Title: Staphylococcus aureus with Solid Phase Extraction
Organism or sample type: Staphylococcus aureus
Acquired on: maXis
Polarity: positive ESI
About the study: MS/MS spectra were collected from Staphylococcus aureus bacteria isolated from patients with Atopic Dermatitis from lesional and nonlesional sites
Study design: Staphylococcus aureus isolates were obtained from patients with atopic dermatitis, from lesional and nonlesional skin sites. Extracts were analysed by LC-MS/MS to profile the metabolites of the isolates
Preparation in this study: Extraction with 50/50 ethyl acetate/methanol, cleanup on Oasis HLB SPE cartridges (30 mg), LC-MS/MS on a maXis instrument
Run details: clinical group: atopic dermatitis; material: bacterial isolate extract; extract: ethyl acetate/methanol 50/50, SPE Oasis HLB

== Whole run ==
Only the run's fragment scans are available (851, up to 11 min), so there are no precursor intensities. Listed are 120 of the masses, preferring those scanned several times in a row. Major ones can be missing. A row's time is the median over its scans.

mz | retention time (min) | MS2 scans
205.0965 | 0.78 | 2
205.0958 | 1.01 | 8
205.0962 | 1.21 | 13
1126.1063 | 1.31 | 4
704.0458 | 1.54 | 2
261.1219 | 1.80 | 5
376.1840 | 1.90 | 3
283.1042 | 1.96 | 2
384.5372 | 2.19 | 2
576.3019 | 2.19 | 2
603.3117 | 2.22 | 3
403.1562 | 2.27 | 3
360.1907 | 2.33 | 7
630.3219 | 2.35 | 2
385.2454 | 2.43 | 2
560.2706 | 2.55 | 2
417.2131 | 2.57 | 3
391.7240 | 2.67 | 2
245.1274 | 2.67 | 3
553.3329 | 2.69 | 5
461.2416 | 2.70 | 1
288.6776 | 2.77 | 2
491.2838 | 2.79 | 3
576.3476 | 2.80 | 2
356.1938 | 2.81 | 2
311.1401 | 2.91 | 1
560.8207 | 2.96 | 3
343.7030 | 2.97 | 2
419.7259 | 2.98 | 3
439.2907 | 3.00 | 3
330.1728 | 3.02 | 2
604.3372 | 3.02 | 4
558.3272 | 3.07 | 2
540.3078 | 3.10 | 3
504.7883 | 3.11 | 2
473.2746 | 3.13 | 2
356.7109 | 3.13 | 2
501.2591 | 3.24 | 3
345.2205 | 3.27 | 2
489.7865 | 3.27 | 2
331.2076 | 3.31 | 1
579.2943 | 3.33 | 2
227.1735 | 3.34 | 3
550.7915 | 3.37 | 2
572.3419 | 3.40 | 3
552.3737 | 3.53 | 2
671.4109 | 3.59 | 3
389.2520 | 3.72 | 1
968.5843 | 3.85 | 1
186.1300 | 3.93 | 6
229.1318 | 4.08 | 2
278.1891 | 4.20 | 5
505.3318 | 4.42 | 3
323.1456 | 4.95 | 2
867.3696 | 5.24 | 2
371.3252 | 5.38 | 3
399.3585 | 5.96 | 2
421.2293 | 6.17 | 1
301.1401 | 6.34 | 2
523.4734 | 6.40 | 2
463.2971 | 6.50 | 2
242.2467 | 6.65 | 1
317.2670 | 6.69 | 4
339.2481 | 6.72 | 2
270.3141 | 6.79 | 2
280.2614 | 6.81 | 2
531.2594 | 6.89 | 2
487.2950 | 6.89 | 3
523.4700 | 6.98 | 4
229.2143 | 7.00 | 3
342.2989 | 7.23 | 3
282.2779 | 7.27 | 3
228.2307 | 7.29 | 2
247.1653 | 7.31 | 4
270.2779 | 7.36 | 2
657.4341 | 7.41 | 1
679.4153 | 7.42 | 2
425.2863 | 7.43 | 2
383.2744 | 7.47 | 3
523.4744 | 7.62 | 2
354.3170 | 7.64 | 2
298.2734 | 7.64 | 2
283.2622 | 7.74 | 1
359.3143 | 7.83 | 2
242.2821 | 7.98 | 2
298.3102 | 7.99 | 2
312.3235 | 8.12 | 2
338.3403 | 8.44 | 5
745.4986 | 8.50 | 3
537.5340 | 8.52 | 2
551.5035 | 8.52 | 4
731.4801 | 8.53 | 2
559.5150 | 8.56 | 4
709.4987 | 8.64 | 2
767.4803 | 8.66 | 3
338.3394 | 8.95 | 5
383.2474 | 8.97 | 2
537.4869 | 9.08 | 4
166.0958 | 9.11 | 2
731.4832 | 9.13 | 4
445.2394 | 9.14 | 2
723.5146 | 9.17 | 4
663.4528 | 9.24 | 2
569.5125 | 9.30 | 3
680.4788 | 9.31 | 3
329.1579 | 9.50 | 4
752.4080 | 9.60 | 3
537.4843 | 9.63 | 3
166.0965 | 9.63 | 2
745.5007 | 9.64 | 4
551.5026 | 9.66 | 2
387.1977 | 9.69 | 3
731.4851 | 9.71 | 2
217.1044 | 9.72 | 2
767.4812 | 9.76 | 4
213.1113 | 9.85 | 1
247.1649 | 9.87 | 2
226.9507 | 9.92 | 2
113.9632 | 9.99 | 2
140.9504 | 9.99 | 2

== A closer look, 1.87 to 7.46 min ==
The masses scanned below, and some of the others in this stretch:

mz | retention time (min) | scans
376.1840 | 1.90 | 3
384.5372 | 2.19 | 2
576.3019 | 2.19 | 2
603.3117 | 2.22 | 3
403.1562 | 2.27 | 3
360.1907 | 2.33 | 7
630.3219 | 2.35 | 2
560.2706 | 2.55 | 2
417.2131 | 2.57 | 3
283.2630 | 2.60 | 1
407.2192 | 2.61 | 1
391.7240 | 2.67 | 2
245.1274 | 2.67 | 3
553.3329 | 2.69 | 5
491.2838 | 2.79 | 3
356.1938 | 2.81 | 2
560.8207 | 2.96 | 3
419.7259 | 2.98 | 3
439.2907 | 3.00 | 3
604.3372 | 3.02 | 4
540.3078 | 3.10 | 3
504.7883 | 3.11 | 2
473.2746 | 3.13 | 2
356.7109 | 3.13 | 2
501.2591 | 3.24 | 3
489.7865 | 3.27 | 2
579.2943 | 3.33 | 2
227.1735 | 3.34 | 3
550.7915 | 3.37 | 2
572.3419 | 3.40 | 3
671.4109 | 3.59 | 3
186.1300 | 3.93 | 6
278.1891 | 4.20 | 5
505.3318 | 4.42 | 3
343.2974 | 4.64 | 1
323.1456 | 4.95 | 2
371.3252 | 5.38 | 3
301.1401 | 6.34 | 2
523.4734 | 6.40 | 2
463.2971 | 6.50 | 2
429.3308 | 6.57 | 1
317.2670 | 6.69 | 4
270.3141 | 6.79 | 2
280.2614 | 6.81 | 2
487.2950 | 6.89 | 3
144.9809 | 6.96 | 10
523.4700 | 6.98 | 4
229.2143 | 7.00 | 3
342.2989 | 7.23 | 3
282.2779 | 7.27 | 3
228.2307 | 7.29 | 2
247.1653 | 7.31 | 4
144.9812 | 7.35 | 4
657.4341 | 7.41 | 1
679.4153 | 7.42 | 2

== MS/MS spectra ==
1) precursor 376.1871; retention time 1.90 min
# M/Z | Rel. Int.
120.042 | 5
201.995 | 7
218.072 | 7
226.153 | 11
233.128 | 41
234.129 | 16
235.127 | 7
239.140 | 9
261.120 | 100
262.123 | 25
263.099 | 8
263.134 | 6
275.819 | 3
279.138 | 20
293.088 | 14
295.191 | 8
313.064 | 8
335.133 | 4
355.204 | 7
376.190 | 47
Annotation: Likely formula C19H25N3O5 ([M+H]+, ion C19H26N3O5+).
Ranked candidates for C19H25N3O5 [M+H]+:
Pro-Tyr-Pro, O=C(NC(Cc1ccc(O)cc1)C(=O)N1CCCC1C(=O)O)C1CCCN1, p=34%
NC(Cc1ccc(OC(=O)C2CCCN2)cc1)C(=O)OC(=O)C1CCCN1, p=18%
Tyr-Pro-Pro, NC(Cc1ccc(O)cc1)C(=O)N1CCCC1C(=O)N1CCCC1C(=O)O, p=3%
something else, p=45%
Annotated peaks:
226.153 = C11H20N3O2+ loss of C8H6O3
233.128 = C13H17N2O2+ loss of C6H9NO3
235.127 = C9H19N2O5+ loss of C10H7N
261.120 = C14H17N2O3+ loss of C5H9NO2
263.099 = C13H15N2O4+ loss of C6H11NO
376.190 = C19H26N3O5+ precursor

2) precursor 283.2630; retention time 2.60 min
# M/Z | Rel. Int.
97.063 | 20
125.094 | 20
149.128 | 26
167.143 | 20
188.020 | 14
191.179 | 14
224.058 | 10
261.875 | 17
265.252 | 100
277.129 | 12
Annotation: Likely formula C18H34O2 ([M+H]+, ion C18H35O2+).
Annotated peaks:
97.063 = C6H9O+ loss of C12H26O
125.094 = C8H13O+ loss of C10H22O
167.143 = C11H19O+ loss of C7H16O
265.252 = C18H33O+ loss of H2O

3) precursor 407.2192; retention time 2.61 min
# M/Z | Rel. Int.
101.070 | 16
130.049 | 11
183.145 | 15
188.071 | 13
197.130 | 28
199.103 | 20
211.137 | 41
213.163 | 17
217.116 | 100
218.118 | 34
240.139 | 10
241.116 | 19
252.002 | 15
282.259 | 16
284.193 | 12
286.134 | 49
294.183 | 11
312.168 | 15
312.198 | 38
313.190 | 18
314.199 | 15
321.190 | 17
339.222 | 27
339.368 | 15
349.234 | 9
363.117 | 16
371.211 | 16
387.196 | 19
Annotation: Fragments with one fitting formula: 101.070 C4H9N2O+. Tentative formulas, best first: C18H35N2O6S+, score 0.08.

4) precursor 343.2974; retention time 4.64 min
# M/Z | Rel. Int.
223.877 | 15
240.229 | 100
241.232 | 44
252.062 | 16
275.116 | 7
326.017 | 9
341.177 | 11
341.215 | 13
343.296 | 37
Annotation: Best ion formula, uncertain: C19H39N2O3+.
Annotated peaks:
240.229 = C15H30NO+ loss of C4H9NO2
343.296 = C19H39N2O3+ precursor

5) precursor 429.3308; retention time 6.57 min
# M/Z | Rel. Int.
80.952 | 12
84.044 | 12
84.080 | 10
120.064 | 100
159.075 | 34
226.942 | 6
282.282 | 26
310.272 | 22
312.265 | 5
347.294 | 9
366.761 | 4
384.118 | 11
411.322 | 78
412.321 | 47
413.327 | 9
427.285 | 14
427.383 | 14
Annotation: Likely formula C23H44N2O5 ([M+H]+, ion C23H45N2O5+).
Annotated peaks:
84.044 = C4H6NO+
84.080 = C5H10N+
120.064 = C4H10NO3+
159.075 = C6H11N2O3+
310.272 = C19H36NO2+ loss of C4H9NO3
312.265 = C22H34N+
411.322 = C23H43N2O4+ loss of H2O

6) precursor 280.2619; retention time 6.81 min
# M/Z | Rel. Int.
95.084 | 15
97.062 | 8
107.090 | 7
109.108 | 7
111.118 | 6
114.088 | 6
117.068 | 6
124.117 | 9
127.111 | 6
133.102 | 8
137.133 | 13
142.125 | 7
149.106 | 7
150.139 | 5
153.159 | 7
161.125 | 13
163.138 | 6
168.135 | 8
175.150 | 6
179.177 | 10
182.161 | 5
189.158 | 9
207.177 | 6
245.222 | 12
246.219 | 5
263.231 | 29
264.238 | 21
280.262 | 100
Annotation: Best ion formula, uncertain: C18H34NO+.

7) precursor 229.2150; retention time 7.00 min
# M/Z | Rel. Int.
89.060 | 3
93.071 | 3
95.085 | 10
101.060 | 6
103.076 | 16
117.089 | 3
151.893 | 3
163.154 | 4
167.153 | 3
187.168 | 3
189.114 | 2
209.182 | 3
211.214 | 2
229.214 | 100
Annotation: Likely formula C14H28O2 ([M+H]+, ion C14H29O2+).
Ranked candidates for C14H28O2 [M+H]+:
Ethyl dodecanoate, CCCCCCCCCCCC(=O)OCC, p=36%
Methyl tridecanoate, CCCCCCCCCCCCC(=O)OC, p=12%
Dodecyl acetate, CCCCCCCCCCCCOC(C)=O, p=8%
something else, p=44%
Annotated peaks:
93.071 = C7H9+
95.085 = C7H11+
101.060 = C5H9O2+ loss of C9H20
103.076 = C5H11O2+ loss of C9H18
117.089 = C6H13O2+ loss of C8H16
187.168 = C11H23O2+ loss of C3H6
229.214 = C14H29O2+ precursor

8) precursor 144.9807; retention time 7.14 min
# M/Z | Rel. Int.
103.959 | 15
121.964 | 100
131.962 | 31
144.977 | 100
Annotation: Likely inorganic or metal-containing ion.

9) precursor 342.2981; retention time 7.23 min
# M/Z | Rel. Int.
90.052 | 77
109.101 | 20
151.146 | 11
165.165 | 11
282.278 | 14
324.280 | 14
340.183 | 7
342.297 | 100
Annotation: Likely formula C20H39NO3 ([M+H]+, ion C20H40NO3+).

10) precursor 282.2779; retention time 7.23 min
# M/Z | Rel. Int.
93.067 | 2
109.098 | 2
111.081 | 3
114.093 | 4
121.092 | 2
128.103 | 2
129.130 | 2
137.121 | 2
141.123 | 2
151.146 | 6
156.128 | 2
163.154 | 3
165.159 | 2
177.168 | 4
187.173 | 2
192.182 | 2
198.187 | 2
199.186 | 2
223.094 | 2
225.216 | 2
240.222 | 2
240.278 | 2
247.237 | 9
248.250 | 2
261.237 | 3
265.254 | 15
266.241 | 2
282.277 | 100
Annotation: Best ion formula, uncertain: C18H36NO+.

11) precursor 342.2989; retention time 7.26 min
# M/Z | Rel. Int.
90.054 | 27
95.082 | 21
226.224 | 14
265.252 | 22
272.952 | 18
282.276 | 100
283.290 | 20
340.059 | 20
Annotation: Best ion formula, uncertain: C20H40NO3+.
Ranked candidates:
2-(hexadecanoylamino)ethyl acetate, CCCCCCCCCCCCCCCC(=O)NCCOC(C)=O as [M+H]+, p=20%
acetyl (Z)-octadec-9-enoate, CCCCCCCCC=CCCCCCCCC(=O)OC(C)=O as [M+NH4]+, p=3%
(1-amino-1-oxooctadecan-2-yl) acetate, CCCCCCCCCCCCCCCCC(OC(C)=O)C(N)=O as [M+H]+, p=3%
something else, p=74%
Annotated peaks:
90.054 = C3H8NO2+
265.252 = C18H33O+ loss of C2H7NO2
282.276 = C18H36NO+ loss of C2H4O2

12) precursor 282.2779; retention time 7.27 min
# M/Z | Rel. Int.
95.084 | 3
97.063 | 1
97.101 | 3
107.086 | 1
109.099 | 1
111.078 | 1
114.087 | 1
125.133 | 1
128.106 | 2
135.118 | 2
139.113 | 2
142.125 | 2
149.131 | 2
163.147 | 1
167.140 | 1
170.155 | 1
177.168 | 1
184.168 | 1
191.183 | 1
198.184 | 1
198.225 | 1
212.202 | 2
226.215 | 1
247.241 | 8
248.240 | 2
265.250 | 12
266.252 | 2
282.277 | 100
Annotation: The ion is C18H36NO+.
Annotated peaks:
95.084 = C7H11+ loss of C11H25NO
97.063 = C6H9O+ loss of C12H27N
97.101 = C7H13+ loss of C11H23NO
107.086 = C8H11+
109.099 = C8H13+ loss of C10H23NO
111.078 = C7H11O+ loss of C11H25N
125.133 = C9H17+ loss of C9H19NO
128.106 = C7H14NO+ loss of C11H22
139.113 = C9H15O+ loss of C9H21N
149.131 = C11H17+
184.168 = C11H22NO+ loss of C7H14
198.184 = C12H24NO+ loss of C6H12
212.202 = C13H26NO+ loss of C5H10
226.215 = C14H28NO+ loss of C4H8
247.241 = C18H31+ loss of H2O + NH3
265.250 = C18H33O+ loss of NH3
282.277 = C18H36NO+ precursor

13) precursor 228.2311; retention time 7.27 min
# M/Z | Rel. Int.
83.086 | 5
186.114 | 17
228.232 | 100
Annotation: Best ion formula, uncertain: C14H30NO+. A better scan would help confirm this.

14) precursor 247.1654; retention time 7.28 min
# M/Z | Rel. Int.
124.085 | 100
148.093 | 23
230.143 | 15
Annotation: The ion is C12H19N6+. A better scan would help confirm this.
Annotated peaks:
124.085 = C6H10N3+ loss of C6H9N3

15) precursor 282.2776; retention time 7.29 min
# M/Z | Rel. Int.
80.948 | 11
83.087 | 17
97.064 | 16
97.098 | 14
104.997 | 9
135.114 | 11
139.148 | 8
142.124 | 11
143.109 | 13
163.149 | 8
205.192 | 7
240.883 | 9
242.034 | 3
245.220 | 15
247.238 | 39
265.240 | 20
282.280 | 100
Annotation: Best ion formula, uncertain: C18H36NO+.

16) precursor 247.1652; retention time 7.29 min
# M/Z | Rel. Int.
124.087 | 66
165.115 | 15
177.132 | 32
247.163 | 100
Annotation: The ion is C12H19N6+. A better scan would help confirm this.
Annotated peaks:
124.087 = C6H10N3+ loss of C6H9N3
165.115 = C8H13N4+ loss of C4H6N2
247.163 = C12H19N6+ precursor

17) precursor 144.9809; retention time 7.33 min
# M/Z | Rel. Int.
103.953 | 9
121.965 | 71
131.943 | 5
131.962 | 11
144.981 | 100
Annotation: Likely inorganic or metal-containing ion.

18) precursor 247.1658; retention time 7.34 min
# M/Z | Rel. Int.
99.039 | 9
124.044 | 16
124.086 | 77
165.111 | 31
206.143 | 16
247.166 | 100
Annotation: The ion is C12H19N6+. A better scan would help confirm this.
Annotated peaks:
124.086 = C6H10N3+ loss of C6H9N3
165.111 = C8H13N4+ loss of C4H6N2
247.166 = C12H19N6+ precursor

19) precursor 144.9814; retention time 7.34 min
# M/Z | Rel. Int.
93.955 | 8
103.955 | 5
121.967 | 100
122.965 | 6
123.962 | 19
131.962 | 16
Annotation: Likely inorganic or metal-containing ion.

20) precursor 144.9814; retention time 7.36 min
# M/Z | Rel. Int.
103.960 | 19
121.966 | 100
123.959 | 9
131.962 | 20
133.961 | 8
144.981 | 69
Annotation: Likely inorganic or metal-containing ion.

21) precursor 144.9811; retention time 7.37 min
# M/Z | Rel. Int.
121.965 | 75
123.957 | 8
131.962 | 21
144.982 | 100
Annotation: Likely inorganic or metal-containing ion.

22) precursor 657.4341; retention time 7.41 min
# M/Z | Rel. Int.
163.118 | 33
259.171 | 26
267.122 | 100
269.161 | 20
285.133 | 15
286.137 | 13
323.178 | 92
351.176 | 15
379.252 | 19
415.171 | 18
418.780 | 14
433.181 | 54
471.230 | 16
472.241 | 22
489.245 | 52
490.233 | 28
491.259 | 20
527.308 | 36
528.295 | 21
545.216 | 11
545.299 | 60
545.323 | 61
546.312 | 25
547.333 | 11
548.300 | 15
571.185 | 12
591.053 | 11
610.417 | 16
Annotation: Tentatively CC(C)(C)c1cc(CCC(=O)OCC(CO)(CO)COC(=O)CCc2cc(C(C)(C)C)c(O)c(C(C)(C)C)c2)cc(C(C)(C)C)c1O (C39H60O8, [M+H]+). A better scan would help confirm this.
Ranked candidates for C39H60O8 [M+H]+:
CC(C)(C)c1cc(CCC(=O)OCC(CO)(CO)COC(=O)CCc2cc(C(C)(C)C)c(O)c(C(C)(C)C)c2)cc(C(C)(C)C)c1O, p=54%
CC(C)(C)c1cc(CCC(=O)OCC(C)(COC(=O)CCc2cc(C(C)(C)C)c(O)c(C(C)(C)C)c2)C(O)O)cc(C(C)(C)C)c1O, p=3%
something else, p=43%
Annotated peaks:
259.171 = C17H23O2+
267.122 = C14H19O5+
269.161 = C11H25O7+
285.133 = C14H21O6+
323.178 = C25H23+
415.171 = C23H27O7+
433.181 = C23H29O8+
489.245 = C27H37O8+ loss of C12H24
491.259 = C27H39O8+ loss of C12H22

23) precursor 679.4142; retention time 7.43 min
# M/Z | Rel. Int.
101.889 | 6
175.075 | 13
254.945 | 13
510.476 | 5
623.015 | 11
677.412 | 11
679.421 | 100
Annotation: Elutes with scan 22, and the two masses fit one molecule, C39H60O8, as [M+H]+ there and [M+Na]+ here. That would make the ion C39H60NaO8+.

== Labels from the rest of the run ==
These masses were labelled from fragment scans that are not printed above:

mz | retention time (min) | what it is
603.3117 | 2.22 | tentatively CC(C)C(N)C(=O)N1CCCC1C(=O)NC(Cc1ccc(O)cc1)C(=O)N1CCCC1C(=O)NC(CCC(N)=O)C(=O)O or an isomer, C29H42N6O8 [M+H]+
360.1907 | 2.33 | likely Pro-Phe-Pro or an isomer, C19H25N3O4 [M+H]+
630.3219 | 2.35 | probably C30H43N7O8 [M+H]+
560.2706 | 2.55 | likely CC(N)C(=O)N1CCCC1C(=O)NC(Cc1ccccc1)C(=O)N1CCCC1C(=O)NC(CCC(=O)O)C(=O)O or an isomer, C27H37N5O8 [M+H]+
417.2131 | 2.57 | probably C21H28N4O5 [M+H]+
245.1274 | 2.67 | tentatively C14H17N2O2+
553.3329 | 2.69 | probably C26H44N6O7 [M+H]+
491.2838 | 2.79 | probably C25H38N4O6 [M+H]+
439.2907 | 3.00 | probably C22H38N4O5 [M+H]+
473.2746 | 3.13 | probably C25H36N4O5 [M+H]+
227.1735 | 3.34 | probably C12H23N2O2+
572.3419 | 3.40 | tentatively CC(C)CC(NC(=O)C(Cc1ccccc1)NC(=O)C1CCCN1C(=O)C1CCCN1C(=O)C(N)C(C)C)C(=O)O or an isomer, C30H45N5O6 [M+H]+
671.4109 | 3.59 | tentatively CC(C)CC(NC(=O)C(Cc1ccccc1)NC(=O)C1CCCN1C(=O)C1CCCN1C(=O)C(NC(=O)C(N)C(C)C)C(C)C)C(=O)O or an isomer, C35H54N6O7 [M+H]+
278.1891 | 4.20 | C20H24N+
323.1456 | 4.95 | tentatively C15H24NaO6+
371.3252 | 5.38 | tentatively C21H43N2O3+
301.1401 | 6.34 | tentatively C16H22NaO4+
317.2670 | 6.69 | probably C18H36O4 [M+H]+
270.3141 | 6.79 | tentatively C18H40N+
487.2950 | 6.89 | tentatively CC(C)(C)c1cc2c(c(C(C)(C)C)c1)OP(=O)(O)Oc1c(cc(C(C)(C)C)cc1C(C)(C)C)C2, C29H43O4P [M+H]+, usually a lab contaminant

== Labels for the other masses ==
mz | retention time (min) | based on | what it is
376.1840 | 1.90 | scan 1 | probably C19H25N3O5 [M+H]+
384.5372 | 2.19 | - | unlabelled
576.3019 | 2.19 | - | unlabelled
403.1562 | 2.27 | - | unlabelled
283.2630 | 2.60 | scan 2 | probably C18H34O2 [M+H]+
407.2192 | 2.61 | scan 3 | unlabelled
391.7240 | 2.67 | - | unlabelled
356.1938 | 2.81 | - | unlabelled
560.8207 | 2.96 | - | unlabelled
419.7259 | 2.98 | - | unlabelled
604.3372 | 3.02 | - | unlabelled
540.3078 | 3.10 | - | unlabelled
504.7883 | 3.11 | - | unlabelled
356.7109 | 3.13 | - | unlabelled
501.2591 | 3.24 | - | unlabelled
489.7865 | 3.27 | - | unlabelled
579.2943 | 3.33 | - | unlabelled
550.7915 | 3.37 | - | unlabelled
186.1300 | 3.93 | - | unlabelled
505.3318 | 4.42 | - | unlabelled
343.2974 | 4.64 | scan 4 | tentatively C19H39N2O3+
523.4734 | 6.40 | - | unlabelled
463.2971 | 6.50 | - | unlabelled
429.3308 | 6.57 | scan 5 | probably C23H44N2O5 [M+H]+
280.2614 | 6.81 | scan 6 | tentatively C18H34NO+
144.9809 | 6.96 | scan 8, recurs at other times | probably an inorganic or metal-containing ion (perhaps background, or a peak's tail)
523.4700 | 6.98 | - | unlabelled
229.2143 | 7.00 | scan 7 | probably C14H28O2 [M+H]+
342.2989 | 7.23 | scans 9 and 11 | probably C20H39NO3 [M+H]+
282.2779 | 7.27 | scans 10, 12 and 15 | tentatively C18H36NO+
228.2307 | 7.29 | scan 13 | tentatively C14H30NO+
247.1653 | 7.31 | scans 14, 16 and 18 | probably C12H19N6+
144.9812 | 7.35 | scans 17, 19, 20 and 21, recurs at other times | probably an inorganic or metal-containing ion (perhaps background, or a peak's tail)
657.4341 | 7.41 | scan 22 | tentatively CC(C)(C)c1cc(CCC(=O)OCC(CO)(CO)COC(=O)CCc2cc(C(C)(C)C)c(O)c(C(C)(C)C)c2)cc(C(C)(C)C)c1O, C39H60O8 [M+H]+, usually a lab contaminant
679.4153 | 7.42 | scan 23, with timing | probably [M+Na]+ of the molecule that gives 657.4341 (C39H60O8), usually a lab contaminant

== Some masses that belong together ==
- At 7.41 min, 2 masses probably come from one molecule, tentatively CC(C)(C)c1cc(CCC(=O)OCC(CO)(CO)COC(=O)CCc2cc(C(C)(C)C)c(O)c(C(C)(C)C)c2)cc(C(C)(C)C)c1O (C39H60O8), usually a lab contaminant: 657.4341 [M+H]+ and 679.4153 [M+Na]+.